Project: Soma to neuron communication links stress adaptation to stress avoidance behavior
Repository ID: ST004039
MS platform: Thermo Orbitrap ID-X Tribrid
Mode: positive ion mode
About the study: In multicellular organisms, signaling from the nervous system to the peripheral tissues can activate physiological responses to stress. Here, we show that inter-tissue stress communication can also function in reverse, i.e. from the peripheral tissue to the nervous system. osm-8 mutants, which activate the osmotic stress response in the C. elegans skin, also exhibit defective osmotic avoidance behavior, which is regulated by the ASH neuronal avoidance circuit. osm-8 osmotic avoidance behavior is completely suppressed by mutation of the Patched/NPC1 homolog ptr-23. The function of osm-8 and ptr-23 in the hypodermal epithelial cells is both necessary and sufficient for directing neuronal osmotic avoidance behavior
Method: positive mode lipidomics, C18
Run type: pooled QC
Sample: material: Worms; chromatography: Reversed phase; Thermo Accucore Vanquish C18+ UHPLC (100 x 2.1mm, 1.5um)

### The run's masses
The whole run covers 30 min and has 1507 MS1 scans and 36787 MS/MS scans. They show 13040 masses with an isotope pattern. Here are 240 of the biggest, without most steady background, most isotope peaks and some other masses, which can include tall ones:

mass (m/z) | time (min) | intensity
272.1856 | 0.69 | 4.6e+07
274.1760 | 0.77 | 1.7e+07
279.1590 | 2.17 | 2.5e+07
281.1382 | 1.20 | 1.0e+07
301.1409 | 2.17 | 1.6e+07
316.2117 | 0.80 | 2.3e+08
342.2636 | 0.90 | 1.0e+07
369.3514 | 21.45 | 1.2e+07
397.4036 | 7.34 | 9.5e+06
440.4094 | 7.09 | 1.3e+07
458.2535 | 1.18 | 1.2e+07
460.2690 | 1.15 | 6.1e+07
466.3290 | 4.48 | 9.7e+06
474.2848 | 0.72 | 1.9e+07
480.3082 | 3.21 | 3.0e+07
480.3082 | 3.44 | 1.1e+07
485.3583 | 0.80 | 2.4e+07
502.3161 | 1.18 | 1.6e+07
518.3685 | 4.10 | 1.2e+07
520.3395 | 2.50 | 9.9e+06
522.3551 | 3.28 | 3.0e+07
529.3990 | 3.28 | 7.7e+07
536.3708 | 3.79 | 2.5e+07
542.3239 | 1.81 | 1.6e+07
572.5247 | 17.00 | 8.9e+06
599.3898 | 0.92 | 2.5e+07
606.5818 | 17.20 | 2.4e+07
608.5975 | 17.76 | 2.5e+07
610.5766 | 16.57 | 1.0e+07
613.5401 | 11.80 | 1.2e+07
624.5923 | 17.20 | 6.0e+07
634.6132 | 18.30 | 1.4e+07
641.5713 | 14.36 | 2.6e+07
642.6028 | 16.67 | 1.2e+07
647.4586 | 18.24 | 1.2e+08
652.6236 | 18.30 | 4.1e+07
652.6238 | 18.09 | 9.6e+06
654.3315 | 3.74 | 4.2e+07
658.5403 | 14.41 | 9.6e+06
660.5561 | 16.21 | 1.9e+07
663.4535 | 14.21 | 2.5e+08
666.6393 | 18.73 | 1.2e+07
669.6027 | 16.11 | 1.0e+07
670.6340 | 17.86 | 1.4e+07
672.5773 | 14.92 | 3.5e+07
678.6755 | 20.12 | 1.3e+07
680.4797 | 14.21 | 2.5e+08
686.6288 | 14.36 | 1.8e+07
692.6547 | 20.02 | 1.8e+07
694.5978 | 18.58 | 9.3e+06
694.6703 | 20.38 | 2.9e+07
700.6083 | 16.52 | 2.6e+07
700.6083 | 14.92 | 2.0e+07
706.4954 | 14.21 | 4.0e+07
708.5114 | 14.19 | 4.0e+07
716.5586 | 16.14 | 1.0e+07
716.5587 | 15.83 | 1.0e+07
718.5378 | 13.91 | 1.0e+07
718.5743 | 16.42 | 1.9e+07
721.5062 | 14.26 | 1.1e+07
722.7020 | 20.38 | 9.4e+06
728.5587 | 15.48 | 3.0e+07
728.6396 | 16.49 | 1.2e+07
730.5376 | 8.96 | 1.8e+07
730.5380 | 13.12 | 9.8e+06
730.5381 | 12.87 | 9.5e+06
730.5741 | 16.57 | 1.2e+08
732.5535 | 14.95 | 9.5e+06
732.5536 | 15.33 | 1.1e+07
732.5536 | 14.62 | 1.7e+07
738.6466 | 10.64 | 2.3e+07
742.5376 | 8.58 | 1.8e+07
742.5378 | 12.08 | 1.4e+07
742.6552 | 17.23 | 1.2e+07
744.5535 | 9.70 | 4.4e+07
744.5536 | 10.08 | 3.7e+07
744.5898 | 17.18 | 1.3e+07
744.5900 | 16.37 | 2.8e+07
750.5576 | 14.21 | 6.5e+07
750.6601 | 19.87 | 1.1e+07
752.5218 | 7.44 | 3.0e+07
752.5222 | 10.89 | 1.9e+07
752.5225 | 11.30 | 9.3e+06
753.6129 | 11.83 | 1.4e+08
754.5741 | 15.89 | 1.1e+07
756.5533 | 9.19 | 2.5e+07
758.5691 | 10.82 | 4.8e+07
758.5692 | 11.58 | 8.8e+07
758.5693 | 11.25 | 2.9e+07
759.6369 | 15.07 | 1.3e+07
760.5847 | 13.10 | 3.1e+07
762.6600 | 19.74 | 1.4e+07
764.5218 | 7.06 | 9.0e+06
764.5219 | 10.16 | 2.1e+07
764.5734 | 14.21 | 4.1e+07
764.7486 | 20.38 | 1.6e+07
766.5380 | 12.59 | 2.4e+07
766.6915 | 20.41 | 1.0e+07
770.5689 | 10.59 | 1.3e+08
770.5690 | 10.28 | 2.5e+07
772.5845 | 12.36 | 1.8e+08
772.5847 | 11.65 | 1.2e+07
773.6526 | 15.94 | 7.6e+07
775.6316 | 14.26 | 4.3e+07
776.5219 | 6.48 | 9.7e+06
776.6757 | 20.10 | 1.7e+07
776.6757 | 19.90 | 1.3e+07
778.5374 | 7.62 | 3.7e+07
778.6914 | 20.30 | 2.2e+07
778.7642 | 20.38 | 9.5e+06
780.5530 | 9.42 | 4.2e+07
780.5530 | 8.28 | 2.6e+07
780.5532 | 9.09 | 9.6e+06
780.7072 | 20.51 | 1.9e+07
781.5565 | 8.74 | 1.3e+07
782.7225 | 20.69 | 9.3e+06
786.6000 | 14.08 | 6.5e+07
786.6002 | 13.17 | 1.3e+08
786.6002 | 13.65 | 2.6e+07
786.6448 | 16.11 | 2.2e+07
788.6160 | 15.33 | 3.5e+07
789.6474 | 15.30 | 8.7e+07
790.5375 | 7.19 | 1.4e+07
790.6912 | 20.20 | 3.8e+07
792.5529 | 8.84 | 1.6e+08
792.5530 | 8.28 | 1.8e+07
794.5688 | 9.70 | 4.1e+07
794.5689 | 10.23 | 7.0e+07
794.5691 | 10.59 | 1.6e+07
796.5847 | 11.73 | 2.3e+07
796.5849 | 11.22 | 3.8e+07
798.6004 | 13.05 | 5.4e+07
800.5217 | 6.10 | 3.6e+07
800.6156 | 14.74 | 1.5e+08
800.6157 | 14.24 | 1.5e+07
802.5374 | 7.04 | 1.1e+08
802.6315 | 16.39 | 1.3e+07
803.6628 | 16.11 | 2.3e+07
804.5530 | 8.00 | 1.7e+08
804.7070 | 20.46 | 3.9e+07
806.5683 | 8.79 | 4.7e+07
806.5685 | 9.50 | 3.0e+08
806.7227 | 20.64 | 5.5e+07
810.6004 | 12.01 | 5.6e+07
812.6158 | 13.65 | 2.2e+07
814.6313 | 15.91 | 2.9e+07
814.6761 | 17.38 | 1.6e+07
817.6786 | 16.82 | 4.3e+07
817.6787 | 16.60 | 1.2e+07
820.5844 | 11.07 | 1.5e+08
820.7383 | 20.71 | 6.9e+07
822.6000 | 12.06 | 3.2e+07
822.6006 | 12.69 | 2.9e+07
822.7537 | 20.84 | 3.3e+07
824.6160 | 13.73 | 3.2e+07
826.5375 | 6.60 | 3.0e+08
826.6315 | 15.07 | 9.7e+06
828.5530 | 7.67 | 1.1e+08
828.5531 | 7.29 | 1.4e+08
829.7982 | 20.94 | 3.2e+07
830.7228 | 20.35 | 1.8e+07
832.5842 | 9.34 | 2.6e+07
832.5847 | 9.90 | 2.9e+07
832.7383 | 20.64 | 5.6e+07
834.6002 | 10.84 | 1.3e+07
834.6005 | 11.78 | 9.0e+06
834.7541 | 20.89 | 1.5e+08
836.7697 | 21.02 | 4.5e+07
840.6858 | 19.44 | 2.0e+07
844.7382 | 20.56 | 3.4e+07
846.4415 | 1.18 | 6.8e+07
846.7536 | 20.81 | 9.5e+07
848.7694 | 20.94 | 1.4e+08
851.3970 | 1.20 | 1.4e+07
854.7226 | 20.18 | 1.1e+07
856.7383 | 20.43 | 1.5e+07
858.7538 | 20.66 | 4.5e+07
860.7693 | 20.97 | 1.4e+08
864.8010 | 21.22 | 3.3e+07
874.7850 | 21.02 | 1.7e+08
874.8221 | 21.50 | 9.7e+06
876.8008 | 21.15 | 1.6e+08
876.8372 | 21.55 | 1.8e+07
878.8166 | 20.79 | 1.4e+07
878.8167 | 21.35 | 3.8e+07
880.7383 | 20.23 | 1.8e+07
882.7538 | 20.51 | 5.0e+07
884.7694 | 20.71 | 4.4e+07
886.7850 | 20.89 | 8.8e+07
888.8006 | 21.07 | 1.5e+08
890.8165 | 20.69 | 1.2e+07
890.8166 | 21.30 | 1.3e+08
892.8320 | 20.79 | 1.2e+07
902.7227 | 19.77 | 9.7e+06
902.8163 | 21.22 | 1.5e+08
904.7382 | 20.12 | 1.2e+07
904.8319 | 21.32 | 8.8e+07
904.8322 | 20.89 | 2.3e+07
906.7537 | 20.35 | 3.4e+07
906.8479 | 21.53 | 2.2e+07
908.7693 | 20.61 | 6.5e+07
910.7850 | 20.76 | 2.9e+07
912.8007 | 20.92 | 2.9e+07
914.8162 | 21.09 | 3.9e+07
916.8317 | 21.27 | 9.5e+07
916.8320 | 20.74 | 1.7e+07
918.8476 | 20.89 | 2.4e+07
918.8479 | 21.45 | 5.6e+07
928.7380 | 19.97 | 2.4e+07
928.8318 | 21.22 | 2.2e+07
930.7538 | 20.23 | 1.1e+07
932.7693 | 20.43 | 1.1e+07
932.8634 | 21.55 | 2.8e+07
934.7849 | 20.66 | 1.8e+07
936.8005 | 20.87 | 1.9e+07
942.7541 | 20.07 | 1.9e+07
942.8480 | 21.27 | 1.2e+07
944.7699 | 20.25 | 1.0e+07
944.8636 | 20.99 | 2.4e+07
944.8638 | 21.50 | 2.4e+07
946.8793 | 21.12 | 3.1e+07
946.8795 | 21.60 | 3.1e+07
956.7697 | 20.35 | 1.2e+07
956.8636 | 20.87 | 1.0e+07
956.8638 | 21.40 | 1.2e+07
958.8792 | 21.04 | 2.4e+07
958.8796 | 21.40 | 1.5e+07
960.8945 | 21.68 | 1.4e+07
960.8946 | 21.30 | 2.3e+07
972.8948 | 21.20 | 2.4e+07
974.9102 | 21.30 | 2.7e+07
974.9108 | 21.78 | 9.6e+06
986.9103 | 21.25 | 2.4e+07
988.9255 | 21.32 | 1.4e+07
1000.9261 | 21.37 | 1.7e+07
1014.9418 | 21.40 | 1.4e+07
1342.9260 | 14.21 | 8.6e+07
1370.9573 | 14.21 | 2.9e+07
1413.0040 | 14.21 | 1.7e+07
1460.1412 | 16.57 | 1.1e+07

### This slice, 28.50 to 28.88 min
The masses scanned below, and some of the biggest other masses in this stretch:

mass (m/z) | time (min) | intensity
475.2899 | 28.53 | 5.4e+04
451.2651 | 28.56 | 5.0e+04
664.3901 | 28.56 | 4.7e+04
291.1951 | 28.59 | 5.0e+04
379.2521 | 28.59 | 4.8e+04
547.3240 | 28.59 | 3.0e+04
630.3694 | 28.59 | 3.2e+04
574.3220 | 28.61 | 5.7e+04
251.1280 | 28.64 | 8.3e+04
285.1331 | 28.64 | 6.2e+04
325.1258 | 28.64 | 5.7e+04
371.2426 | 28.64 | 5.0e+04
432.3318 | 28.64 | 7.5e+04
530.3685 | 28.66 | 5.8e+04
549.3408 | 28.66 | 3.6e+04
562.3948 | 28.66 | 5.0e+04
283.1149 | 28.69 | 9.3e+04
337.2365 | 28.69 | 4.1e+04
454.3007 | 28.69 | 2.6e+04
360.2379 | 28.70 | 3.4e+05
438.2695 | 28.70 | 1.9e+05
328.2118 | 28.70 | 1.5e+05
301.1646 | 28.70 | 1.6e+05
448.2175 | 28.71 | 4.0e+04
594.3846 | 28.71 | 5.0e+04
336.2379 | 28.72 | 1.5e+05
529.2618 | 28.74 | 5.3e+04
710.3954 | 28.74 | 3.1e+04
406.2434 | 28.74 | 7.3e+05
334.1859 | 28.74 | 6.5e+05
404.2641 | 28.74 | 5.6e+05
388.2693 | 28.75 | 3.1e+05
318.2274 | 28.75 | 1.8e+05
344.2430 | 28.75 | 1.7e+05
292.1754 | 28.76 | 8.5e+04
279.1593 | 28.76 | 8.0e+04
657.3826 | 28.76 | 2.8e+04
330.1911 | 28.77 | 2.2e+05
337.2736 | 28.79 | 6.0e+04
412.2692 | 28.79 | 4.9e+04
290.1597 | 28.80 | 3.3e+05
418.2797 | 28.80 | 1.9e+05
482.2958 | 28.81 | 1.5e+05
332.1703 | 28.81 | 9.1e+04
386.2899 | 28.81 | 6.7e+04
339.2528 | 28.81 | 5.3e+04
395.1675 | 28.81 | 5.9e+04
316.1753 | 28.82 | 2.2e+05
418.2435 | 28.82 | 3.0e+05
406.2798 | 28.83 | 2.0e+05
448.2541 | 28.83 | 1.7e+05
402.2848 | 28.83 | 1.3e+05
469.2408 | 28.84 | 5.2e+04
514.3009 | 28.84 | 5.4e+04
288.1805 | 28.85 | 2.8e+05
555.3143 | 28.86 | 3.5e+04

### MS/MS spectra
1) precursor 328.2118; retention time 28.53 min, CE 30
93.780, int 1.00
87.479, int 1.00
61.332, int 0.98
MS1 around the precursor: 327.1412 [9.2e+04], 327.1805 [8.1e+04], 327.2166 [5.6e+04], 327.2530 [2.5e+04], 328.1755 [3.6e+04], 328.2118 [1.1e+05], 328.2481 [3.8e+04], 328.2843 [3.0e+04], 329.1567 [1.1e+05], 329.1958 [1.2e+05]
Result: Tentative composition C17H30NO5+. A better scan would help confirm this. Much of the strong signal is not assigned to this ion. The spectrum may be mixed.

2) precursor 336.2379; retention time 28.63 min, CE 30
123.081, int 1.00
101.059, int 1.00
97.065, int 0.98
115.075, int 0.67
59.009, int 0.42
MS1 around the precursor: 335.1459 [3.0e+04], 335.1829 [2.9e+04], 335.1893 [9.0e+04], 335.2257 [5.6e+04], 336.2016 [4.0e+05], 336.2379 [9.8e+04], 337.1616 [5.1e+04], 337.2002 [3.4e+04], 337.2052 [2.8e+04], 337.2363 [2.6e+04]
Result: Tentative composition C16H34NO6+. (p = 0.89) The spectrum may be mixed.
Peaks: 97.065: C6H9O+; 101.059: C5H9O2+; 115.075: C6H11O2+; 123.081: C8H11O+

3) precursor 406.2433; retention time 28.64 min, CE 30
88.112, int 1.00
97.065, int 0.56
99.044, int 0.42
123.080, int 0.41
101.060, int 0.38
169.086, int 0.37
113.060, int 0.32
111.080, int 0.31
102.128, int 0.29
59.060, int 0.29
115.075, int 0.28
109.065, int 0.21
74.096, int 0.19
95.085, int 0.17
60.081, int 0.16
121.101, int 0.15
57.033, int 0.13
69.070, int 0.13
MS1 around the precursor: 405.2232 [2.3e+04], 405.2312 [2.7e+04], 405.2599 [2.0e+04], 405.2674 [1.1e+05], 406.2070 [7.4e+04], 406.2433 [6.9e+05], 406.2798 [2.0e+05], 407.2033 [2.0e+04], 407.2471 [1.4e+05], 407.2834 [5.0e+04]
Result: Tentative composition C19H36NO8+. (p = 0.76).
Peaks: 57.033: C3H5O+; 69.070: C5H9+; 95.085: C7H11+; 97.065: C6H9O+; 99.044: C5H7O2+; 101.060: C5H9O2+; 109.065: C7H9O+; 111.080: C7H11O+; 113.060: C6H9O2+; 115.075: C6H11O2+; 121.101: C9H13+; 123.080: C8H11O+; 169.086: C9H13O3+

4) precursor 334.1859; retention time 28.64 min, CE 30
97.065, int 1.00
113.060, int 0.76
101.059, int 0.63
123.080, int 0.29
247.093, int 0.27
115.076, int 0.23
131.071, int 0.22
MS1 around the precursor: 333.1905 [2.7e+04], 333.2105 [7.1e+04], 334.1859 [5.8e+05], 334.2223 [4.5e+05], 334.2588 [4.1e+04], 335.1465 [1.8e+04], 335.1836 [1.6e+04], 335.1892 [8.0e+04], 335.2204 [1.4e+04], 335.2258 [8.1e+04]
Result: Ion C15H28NO7+, likely [M+NH4]+ of C15H24O7; structure open. (p = 0.79).
Peaks: 97.065: C6H9O+; 101.059: C5H9O2+; 113.060: C6H9O2+; 115.076: C6H11O2+; 123.080: C8H11O+

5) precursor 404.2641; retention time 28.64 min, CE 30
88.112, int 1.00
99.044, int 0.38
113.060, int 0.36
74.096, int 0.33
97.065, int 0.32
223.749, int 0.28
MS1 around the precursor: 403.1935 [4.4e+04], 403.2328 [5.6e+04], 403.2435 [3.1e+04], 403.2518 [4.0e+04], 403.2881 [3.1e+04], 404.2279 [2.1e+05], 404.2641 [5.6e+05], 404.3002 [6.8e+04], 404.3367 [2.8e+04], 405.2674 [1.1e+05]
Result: Tentative composition C20H38NO7+. A better scan would help confirm this. (p = 0.88).
Peaks: 74.096: C4H12N+; 88.112: C5H14N+; 97.065: C6H9O+; 99.044: C5H7O2+; 113.060: C6H9O2+

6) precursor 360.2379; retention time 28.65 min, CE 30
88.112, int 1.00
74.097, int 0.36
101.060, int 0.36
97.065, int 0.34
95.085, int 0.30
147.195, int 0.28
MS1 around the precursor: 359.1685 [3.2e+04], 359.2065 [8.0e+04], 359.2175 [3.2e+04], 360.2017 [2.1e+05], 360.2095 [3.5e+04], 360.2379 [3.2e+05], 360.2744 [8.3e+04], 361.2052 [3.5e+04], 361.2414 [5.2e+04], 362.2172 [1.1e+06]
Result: Tentative composition C18H34NO6+. (p = 0.67) The spectrum may be mixed.
Peaks: 74.097: C4H12N+; 88.112: C5H14N+; 95.085: C7H11+; 97.065: C6H9O+; 101.060: C5H9O2+

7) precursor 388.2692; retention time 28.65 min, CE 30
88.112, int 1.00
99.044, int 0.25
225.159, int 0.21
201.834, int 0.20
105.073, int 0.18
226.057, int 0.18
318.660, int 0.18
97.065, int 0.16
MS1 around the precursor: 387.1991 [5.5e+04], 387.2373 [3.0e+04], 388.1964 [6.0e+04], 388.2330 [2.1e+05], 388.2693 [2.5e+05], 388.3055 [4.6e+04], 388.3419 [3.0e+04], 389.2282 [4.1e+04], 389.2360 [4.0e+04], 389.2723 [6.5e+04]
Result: Tentative composition C20H38NO6+. A better scan would help confirm this. (p = 0.88) The spectrum may be mixed.
Peaks: 88.112: C5H14N+; 97.065: C6H9O+; 99.044: C5H7O2+

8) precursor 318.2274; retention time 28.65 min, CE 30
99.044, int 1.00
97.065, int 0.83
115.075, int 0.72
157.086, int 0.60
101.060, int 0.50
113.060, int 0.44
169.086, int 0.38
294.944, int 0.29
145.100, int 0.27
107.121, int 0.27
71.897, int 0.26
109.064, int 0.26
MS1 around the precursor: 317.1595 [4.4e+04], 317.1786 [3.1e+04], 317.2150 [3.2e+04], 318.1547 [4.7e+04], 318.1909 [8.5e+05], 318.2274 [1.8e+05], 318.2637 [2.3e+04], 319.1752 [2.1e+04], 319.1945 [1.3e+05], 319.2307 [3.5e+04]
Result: Tentative composition C16H32NO5+. (p = 0.83) The spectrum may be mixed.
Peaks: 97.065: C6H9O+; 99.044: C5H7O2+; 101.060: C5H9O2+; 109.064: C7H9O+; 113.060: C6H9O2+; 115.075: C6H11O2+; 157.086: C8H13O3+; 169.086: C9H13O3+

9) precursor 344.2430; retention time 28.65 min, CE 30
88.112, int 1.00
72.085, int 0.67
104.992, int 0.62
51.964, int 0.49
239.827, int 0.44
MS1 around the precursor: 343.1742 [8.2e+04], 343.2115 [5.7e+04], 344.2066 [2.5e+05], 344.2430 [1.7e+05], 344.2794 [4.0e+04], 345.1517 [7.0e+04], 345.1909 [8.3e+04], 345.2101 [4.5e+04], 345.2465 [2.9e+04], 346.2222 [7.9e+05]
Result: Tentative composition C18H34NO5+. Much of the strong signal is not assigned to this ion. The spectrum may be mixed.

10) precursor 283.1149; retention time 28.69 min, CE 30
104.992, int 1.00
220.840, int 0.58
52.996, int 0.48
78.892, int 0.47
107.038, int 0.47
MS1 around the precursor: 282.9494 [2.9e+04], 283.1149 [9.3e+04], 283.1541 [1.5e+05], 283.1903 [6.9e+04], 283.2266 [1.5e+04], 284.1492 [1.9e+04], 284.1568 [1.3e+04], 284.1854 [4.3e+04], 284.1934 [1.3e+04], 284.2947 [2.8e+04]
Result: Tentative composition C12H20NaO6+. Another ion of the same compound would help confirm this. Much of the strong signal is not assigned to this ion. The spectrum may be mixed.

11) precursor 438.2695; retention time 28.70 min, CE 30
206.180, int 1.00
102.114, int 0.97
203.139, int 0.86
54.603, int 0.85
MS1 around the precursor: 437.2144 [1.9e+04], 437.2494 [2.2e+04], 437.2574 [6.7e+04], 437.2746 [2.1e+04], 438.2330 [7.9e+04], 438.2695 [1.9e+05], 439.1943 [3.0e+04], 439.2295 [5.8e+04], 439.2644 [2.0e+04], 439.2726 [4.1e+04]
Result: Tentative composition C20H40NO9+. Another ion of the same compound would help confirm this. Much of the strong signal is not assigned to this ion.

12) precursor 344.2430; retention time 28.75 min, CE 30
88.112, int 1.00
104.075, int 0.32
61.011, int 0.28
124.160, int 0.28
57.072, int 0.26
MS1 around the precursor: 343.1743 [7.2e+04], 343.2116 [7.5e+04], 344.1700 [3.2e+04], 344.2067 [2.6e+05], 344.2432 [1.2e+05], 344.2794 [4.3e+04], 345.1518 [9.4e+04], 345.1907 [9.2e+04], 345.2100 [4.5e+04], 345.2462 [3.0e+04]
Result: Tentative composition C18H34NO5+. Much of the strong signal is not assigned to this ion. The spectrum may be mixed.

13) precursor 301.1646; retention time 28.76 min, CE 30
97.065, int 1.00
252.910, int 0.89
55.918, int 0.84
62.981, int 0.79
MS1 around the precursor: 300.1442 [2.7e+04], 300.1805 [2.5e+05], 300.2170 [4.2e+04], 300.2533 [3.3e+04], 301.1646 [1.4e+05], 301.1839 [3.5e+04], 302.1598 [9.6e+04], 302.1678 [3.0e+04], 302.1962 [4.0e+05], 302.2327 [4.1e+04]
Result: Tentative composition C15H25O6+. Another ion of the same compound would help confirm this. Much of the strong signal is not assigned to this ion.

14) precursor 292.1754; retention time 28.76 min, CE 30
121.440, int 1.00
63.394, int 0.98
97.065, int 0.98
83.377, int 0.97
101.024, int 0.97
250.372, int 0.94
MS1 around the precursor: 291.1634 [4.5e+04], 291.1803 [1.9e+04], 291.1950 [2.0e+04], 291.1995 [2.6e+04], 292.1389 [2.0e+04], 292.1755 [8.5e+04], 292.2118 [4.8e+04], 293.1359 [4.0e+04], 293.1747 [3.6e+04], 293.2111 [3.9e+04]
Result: Ion formula C13H26NO6+; adduct and structure open. Another ion of the same compound would help confirm this. Much of the strong signal is not assigned to this ion.

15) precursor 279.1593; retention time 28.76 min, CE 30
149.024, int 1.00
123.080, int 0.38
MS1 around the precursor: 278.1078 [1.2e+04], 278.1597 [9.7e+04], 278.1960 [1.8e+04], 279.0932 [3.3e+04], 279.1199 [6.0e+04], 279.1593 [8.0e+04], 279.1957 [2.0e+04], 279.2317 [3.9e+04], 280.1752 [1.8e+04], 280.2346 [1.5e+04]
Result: Tentative composition C16H23O4+. (p = 0.88) Likely class: Benzene and substituted derivatives. A better scan would help confirm this. The spectrum may be mixed.
Candidates for C16H22O4 [M+H]+, with the chance of each: Dibutyl phthalate, CCCCOC(=O)c1ccccc1C(=O)OCCCC 0.21; Diisobutyl phthalate, CC(C)COC(=O)c1ccccc1C(=O)OCC(C)C 0.04; Octyl hydrogen phthalate, CCCCCCCCOC(=O)c1ccccc1C(=O)O 0.03; none of these 0.72
Peaks: 123.080: C8H11O+; 149.024: C8H5O3+

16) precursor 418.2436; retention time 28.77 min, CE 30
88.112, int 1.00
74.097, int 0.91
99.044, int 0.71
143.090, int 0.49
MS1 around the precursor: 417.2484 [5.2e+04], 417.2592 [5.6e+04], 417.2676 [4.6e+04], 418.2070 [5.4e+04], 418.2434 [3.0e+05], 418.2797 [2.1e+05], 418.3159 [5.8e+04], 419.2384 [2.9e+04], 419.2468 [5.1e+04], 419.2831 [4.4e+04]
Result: Tentative composition C20H36NO8+. A better scan would help confirm this. (p = 0.76) The spectrum may be mixed.
Peaks: 74.097: C4H12N+; 88.112: C5H14N+; 99.044: C5H7O2+

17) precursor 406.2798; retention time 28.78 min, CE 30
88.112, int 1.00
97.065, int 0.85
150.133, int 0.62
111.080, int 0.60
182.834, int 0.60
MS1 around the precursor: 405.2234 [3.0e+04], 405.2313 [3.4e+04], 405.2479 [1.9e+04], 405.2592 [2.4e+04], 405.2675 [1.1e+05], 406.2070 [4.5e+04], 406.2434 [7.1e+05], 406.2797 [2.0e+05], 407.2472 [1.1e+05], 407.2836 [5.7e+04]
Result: Tentative composition C20H40NO7+. A better scan would help confirm this. (p = 0.88) The spectrum may be mixed.
Peaks: 88.112: C5H14N+; 97.065: C6H9O+; 111.080: C7H11O+

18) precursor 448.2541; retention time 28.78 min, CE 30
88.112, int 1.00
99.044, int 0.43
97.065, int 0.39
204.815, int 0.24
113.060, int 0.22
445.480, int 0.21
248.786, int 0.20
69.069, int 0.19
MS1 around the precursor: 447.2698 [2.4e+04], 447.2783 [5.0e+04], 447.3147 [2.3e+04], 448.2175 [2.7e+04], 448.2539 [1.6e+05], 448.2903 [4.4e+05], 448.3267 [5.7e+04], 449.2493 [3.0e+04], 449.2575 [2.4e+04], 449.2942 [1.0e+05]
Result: Tentative composition C21H38NO9+. (p = 0.57) The spectrum may be mixed.
Peaks: 69.069: C5H9+; 88.112: C5H14N+; 97.065: C6H9O+; 99.044: C5H7O2+; 113.060: C6H9O2+

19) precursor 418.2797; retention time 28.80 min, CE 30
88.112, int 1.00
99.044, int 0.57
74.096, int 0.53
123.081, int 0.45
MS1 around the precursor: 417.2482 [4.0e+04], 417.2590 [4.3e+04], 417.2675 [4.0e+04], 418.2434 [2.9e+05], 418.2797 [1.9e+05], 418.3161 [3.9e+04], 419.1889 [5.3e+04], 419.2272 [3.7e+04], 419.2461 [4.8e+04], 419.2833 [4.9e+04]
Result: Tentative composition C21H40NO7+. A better scan would help confirm this. (p = 0.89) The spectrum may be mixed.
Peaks: 74.096: C4H12N+; 88.112: C5H14N+; 99.044: C5H7O2+

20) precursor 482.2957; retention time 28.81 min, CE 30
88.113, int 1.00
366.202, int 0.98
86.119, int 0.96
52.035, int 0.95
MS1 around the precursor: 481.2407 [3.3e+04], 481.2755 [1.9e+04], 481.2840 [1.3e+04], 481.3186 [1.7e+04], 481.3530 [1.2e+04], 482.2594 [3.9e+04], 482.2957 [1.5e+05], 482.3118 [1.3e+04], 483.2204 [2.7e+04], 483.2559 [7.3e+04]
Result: Tentative composition C22H44NO10+. Another ion of the same compound would help confirm this. (p = 0.62).
Peaks: 88.113: C5H14N+; 366.202: C20H30O6+•

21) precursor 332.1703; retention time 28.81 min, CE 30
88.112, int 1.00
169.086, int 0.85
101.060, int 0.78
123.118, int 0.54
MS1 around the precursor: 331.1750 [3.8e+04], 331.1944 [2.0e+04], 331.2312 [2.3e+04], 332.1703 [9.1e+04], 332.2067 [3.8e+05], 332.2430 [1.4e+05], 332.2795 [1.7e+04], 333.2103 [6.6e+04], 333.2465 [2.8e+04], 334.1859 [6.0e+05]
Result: Tentative composition C15H26NO7+. (p = 0.64) The spectrum may be mixed.
Peaks: 88.112: C5H14N+; 101.060: C5H9O2+; 169.086: C9H13O3+

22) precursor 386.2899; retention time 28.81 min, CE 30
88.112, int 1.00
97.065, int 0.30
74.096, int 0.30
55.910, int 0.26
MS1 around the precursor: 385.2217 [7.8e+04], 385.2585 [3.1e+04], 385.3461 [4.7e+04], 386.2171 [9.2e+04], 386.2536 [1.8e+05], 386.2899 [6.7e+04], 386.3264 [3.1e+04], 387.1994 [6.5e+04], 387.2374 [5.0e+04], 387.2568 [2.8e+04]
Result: Ion formula C21H40NO5+; adduct and structure open. (p = 0.94).
Peaks: 74.096: C4H12N+; 88.112: C5H14N+; 97.065: C6H9O+

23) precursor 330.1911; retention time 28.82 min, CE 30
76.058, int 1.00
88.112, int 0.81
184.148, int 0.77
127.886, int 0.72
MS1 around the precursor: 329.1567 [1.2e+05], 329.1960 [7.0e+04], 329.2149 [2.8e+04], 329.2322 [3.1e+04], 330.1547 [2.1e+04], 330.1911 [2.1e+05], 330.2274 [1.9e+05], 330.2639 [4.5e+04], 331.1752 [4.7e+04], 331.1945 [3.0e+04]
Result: Tentative composition C16H28NO6+. A better scan would help confirm this. Much of the strong signal is not assigned to this ion. The spectrum may be mixed.

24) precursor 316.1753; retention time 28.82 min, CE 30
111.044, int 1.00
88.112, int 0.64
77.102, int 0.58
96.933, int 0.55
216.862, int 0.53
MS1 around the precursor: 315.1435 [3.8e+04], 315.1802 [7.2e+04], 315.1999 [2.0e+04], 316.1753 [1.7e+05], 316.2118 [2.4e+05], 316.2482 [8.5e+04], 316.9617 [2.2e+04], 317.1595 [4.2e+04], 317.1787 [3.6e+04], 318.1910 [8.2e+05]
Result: Ion formula C15H26NO6+; adduct and structure open. A better scan would help confirm this. Much of the strong signal is not assigned to this ion. The spectrum may be mixed.

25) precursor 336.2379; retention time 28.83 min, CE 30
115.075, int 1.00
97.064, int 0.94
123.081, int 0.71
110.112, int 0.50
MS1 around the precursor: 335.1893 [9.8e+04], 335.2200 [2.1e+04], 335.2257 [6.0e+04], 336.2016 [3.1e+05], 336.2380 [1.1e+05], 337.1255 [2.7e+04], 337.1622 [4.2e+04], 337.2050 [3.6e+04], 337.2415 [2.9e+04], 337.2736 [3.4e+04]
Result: Tentative composition C16H34NO6+. (p = 0.85) The spectrum may be mixed.
Peaks: 97.064: C6H9O+; 115.075: C6H11O2+; 123.081: C8H11O+

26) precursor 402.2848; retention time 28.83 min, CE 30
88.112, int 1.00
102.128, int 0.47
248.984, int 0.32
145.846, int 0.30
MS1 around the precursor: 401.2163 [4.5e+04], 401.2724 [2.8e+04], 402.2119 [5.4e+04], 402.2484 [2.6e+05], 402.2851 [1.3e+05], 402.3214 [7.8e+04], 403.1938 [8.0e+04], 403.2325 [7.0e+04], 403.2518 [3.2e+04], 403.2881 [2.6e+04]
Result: Tentative composition C21H40NO6+. (p = 0.89) The spectrum may be mixed.
Peaks: 88.112: C5H14N+; 102.128: C6H16N+

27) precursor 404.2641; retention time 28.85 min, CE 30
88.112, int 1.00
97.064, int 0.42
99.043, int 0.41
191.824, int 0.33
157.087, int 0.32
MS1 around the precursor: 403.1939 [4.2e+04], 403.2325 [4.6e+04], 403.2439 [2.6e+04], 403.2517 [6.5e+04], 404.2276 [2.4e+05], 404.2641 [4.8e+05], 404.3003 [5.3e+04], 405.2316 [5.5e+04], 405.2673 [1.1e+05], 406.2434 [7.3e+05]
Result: Tentative composition C20H38NO7+. (p = 0.86).
Peaks: 88.112: C5H14N+; 97.064: C6H9O+; 99.043: C5H7O2+; 157.087: C11H11N+•

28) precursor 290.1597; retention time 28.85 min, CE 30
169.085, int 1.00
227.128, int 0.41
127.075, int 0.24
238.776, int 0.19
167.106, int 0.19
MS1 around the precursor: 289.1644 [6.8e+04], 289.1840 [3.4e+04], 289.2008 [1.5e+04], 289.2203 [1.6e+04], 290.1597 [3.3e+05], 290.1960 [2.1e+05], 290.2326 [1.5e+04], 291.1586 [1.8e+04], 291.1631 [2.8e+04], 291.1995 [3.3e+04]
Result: Tentative composition C13H24NO6+. (p = 0.89).
Candidates for C13H23NO6 [M+H]+, with the chance of each: diethyl 2-[(2S)-4-methyl-1-nitropentan-2-yl]propanedioate, CCOC(=O)C(C(=O)OCC)C(CC(C)C)C[N+](=O)[O-] 0.18; none of these 0.82
Peaks: 127.075: C7H11O2+; 167.106: C10H15O2+; 169.085: C9H13O3+; 227.128: C12H19O4+ loss of CH5NO2

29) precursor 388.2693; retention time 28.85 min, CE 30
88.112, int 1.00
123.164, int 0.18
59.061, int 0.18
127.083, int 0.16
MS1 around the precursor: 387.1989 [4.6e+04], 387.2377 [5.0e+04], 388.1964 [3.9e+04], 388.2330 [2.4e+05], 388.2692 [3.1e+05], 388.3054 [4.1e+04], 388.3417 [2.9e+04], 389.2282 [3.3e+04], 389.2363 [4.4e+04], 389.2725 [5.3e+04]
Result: Tentative composition C20H38NO6+. A better scan would help confirm this. (p = 0.88) The spectrum may be mixed.
Peaks: 88.112: C5H14N+

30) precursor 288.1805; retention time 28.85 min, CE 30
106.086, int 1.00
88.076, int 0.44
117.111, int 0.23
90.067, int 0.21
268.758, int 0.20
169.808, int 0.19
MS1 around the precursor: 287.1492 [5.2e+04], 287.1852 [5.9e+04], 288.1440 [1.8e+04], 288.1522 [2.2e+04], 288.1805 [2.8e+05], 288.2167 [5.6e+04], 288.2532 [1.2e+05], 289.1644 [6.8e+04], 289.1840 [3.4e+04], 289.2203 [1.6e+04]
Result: Tentative composition C14H26NO5+. (p = 0.60).
Peaks: 88.076: C4H10NO+; 106.086: C4H12NO2+

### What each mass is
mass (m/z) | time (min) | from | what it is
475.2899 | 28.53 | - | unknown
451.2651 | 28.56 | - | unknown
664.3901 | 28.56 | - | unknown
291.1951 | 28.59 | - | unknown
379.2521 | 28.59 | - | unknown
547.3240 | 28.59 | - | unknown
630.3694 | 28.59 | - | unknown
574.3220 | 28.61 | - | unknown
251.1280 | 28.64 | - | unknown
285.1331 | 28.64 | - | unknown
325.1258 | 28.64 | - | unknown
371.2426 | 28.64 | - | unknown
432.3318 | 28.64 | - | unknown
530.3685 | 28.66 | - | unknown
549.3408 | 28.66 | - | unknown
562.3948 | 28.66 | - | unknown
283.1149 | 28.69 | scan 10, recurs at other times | tentatively C12H20NaO6+ (the spectrum may be mixed) (perhaps background, or a peak's tail)
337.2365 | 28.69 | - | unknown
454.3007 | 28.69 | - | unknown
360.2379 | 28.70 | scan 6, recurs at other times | tentatively C18H34NO6+ (the spectrum may be mixed) (perhaps background, or a peak's tail)
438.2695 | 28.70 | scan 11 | tentatively C20H40NO9+ (the spectrum may be mixed)
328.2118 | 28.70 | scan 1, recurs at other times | tentatively C17H30NO5+ (the spectrum may be mixed) (perhaps background, or a peak's tail)
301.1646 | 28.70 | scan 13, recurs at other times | tentatively C15H25O6+ (the spectrum may be mixed) (perhaps background, or a peak's tail)
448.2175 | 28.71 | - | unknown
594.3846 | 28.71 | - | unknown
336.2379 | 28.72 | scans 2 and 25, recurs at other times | tentatively C16H34NO6+ (the spectrum may be mixed) (perhaps background, or a peak's tail)
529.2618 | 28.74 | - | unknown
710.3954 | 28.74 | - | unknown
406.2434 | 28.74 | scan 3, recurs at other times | tentatively C19H36NO8+ (perhaps background, or a peak's tail)
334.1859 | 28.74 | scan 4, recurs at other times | probably C15H24O7 [M+NH4]+ (perhaps background, or a peak's tail)
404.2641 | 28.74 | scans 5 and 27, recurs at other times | tentatively C20H38NO7+ (perhaps background, or a peak's tail)
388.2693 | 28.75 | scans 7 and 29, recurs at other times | tentatively C20H38NO6+ (the spectrum may be mixed) (perhaps background, or a peak's tail)
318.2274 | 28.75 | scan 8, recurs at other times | tentatively C16H32NO5+ (the spectrum may be mixed) (perhaps background, or a peak's tail)
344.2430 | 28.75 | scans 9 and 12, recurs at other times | tentatively C18H34NO5+ (the spectrum may be mixed) (perhaps background, or a peak's tail)
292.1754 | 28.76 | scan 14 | probably C13H26NO6+ (the spectrum may be mixed)
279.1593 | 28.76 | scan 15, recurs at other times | tentatively C16H23O4+ (the spectrum may be mixed) (perhaps background, or a peak's tail)
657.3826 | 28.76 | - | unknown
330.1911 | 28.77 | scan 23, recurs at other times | tentatively C16H28NO6+ (the spectrum may be mixed) (perhaps background, or a peak's tail)
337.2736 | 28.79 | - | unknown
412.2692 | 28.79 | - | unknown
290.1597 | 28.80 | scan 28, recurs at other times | tentatively C13H24NO6+ (perhaps background, or a peak's tail)
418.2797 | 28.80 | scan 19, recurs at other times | tentatively C21H40NO7+ (the spectrum may be mixed) (perhaps background, or a peak's tail)
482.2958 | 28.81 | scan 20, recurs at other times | tentatively C22H44NO10+ (perhaps background, or a peak's tail)
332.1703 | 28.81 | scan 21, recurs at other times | tentatively C15H26NO7+ (the spectrum may be mixed) (perhaps background, or a peak's tail)
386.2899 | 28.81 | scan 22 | C21H40NO5+
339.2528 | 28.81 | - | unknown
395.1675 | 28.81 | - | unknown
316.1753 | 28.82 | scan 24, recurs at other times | probably C15H26NO6+ (the spectrum may be mixed) (perhaps background, or a peak's tail)
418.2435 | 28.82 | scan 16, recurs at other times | tentatively C20H36NO8+ (the spectrum may be mixed) (perhaps background, or a peak's tail)
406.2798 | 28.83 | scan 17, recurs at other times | tentatively C20H40NO7+ (the spectrum may be mixed) (perhaps background, or a peak's tail)
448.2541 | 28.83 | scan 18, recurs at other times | tentatively C21H38NO9+ (the spectrum may be mixed) (perhaps background, or a peak's tail)
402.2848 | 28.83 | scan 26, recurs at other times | tentatively C21H40NO6+ (the spectrum may be mixed) (perhaps background, or a peak's tail)
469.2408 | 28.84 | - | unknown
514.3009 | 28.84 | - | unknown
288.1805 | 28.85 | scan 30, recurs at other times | tentatively C14H26NO5+ (perhaps background, or a peak's tail)
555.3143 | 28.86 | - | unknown